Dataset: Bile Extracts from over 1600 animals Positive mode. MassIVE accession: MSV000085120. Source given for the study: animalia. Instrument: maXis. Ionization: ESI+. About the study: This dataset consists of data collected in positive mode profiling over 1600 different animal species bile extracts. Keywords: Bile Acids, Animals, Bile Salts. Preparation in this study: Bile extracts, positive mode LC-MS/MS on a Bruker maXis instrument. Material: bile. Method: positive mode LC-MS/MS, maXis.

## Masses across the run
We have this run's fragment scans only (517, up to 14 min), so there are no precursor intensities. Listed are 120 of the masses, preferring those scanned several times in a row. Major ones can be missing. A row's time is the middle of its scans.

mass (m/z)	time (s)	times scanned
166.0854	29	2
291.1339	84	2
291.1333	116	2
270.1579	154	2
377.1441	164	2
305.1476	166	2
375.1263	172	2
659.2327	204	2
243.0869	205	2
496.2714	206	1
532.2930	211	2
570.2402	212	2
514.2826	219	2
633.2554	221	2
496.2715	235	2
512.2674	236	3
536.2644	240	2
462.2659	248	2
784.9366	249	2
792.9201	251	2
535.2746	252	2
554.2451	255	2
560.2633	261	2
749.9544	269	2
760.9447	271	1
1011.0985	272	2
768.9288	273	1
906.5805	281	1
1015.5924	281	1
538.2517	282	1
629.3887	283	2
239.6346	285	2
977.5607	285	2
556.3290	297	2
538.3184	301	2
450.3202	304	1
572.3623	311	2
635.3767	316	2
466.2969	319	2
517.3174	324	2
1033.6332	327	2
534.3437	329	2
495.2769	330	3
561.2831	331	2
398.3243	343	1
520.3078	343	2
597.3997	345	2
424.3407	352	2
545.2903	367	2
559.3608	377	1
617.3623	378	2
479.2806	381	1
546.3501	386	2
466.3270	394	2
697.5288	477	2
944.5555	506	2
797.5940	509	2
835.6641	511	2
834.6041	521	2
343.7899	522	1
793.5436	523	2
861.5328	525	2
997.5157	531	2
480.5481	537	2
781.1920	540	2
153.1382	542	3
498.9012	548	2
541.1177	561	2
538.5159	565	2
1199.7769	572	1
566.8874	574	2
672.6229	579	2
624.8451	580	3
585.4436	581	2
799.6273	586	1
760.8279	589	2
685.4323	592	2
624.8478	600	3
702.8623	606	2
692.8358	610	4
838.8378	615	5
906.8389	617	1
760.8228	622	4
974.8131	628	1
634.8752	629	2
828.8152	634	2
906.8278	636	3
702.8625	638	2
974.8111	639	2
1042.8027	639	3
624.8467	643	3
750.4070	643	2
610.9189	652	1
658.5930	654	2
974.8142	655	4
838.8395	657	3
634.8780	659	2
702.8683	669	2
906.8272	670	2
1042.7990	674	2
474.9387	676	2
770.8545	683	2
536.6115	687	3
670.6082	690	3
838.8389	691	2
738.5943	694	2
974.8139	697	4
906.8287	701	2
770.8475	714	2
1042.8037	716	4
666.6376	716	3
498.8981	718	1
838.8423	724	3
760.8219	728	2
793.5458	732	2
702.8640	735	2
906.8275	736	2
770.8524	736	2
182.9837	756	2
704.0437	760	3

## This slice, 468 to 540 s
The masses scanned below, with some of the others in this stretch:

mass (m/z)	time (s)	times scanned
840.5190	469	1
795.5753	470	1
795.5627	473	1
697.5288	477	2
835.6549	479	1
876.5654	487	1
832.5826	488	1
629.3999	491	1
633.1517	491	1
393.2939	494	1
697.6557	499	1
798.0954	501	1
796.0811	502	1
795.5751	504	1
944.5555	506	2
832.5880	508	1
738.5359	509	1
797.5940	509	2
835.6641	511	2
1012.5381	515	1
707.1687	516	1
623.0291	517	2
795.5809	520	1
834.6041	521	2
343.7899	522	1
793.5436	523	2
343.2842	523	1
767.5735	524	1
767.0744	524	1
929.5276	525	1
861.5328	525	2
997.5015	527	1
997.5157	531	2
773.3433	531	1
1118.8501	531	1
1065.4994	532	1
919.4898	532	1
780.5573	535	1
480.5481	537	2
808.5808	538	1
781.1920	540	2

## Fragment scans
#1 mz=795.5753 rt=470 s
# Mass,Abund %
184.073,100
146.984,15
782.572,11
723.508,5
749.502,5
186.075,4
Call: A weak lead: SM 38:2;O2, C43H85N2O6P, [M+K]+. Estimated probability 0.56.

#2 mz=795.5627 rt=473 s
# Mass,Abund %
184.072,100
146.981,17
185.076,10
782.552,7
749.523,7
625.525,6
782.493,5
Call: Ion C44H80N2O8P+, likely [M+NH4]+ of C44H76NO8P; structure open. Estimated probability 0.76.

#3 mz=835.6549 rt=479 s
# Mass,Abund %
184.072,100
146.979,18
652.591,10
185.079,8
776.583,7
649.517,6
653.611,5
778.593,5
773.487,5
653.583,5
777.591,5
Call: Tentative composition C47H91N2NaO6P+. What was isolated is the M+2 isotope of that ion. Estimated probability 0.55.

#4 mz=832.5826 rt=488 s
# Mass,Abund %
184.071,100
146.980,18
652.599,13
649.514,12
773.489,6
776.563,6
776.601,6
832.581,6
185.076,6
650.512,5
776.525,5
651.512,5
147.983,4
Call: A weak lead: PC 40:7, C48H82NO8P, [M+H]+. Estimated probability 0.54.

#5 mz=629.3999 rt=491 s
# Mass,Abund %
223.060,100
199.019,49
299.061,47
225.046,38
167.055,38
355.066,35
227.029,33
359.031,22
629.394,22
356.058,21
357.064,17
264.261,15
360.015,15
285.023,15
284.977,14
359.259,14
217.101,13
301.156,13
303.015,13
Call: Composition C35H58NaO8+; not identified further. This scan alone may not settle the call.

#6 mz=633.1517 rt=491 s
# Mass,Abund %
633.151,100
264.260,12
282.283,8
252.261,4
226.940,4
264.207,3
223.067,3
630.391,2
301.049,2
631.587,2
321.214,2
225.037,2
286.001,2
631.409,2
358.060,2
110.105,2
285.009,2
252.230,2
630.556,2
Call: Reads as siloxane background ion. This scan alone may not settle the call. Estimated probability 0.86.

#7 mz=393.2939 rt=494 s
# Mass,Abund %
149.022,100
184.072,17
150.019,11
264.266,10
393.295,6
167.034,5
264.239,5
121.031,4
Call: Ion C22H42NaO4+, likely [M+Na]+ of C22H42O4; structure open.

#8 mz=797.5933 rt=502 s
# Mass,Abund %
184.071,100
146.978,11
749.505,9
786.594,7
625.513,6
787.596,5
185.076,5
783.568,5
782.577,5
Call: Tentative composition C45H83NO8P+.

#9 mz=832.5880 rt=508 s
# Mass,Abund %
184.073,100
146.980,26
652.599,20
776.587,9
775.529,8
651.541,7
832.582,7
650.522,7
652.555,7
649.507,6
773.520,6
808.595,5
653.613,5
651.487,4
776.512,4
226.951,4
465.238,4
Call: Likely the lipid PC 40:7 (C48H82NO8P, [M+H]+). This scan alone may not settle the call. Estimated probability 0.81.

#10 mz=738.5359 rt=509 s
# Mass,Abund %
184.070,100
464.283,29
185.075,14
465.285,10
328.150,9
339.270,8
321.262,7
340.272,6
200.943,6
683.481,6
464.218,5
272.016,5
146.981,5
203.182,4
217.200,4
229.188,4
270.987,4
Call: Tentative composition C42H77NO7P+. This scan alone may not settle the call.

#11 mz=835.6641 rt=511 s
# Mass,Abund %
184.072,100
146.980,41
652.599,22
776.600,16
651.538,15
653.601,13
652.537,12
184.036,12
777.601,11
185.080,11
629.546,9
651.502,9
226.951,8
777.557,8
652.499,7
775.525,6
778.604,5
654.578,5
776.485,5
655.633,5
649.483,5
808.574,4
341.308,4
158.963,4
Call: Ion C49H92N2O6P+, likely [M+H]+ of C49H91N2O6P; structure open. Estimated probability 0.76. Likely class: Sphingolipids.

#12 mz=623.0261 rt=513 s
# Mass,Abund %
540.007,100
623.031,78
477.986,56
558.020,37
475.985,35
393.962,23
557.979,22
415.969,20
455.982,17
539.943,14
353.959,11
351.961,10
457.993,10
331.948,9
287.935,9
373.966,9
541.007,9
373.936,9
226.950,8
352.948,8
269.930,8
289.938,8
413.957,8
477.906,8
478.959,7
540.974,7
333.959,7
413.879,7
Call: Reads as inorganic or metal-containing ion. This scan alone may not settle the call. Estimated probability 0.78.

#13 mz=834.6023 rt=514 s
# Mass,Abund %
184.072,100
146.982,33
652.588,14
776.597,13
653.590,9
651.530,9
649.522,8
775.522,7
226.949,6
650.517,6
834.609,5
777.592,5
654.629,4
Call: Ion C48H85NO8P+, likely [M+H]+ of C48H84NO8P; structure open. Estimated probability 0.84. Likely class: Glycerophospholipids.

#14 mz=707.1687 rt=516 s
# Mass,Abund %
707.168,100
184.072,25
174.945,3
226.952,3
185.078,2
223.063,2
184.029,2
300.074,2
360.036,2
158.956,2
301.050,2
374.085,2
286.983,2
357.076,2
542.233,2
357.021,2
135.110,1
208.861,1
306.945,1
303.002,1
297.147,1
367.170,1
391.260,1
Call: Reads as siloxane background ion. This scan alone may not settle the call. Estimated probability 0.93.

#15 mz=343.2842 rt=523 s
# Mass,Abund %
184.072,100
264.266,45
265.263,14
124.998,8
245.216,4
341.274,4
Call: Formula candidates: C21H35N4+ 0.36. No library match.

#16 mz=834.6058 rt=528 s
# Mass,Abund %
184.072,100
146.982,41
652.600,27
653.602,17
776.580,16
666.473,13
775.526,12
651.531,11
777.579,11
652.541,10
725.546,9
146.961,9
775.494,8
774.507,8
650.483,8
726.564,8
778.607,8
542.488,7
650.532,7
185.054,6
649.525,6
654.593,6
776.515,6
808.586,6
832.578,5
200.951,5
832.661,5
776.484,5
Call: Mass differences fit C3H9N to 775.526. A weak lead: PC 40:6, C48H84NO8P, [M+H]+. This scan alone may not settle the call. Estimated probability 0.67.

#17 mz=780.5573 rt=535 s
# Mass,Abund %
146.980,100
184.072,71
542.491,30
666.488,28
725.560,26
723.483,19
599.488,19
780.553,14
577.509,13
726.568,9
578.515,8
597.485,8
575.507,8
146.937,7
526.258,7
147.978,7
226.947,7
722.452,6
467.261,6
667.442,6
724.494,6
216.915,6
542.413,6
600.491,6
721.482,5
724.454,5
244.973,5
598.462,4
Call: Composition C44H79NO8P+; not identified further. This scan alone may not settle the call.

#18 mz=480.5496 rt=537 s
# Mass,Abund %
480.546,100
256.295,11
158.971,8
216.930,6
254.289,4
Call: Tentative composition C33H70N+.

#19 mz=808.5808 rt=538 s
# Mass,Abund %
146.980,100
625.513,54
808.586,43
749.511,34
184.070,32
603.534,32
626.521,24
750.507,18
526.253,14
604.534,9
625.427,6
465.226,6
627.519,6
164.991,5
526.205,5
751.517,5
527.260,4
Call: Composition C44H84NNaO8P+; not identified further. Estimated probability 0.95. Likely class: Glycerophospholipids.

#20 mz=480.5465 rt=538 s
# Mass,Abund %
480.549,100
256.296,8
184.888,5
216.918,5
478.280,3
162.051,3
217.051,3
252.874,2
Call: Tentative composition C33H70N+.

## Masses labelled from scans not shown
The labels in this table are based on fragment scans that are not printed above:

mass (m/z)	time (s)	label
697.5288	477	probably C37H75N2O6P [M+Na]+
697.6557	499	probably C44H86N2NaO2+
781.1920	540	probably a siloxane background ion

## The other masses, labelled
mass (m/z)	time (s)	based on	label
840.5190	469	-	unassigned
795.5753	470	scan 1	tentatively SM 38:2;O2, C43H85N2O6P [M+K]+
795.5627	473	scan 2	probably C44H76NO8P [M+NH4]+
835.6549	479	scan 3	perhaps an isotope peak of C47H91N2NaO6P+
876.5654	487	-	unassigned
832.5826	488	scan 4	tentatively PC 40:7, C48H82NO8P [M+H]+
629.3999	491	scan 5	probably C35H58NaO8+
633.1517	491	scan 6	probably a siloxane background ion
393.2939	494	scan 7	probably C22H42O4 [M+Na]+
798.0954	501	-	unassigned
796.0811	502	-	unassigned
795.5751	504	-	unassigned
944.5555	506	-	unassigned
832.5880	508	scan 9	likely PC 40:7, C48H82NO8P [M+H]+
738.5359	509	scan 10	tentatively C42H77NO7P+
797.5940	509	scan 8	perhaps an isotope peak of C45H83NO8P+
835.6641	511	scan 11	probably C49H91N2O6P [M+H]+
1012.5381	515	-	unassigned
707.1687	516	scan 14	probably a siloxane background ion
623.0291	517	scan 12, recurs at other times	probably an inorganic or metal-containing ion (perhaps background, or a peak's tail)
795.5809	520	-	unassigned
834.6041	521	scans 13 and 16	tentatively PC 40:6, C48H84NO8P [M+H]+
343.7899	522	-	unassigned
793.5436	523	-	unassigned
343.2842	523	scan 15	unassigned
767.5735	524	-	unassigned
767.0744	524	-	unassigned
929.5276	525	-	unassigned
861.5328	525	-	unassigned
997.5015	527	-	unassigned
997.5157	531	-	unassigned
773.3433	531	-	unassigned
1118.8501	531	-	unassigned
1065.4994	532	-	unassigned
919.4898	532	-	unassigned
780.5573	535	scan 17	probably C44H79NO8P+
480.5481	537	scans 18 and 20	tentatively C33H70N+
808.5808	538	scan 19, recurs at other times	C44H84NNaO8P+ (perhaps background, or a peak's tail)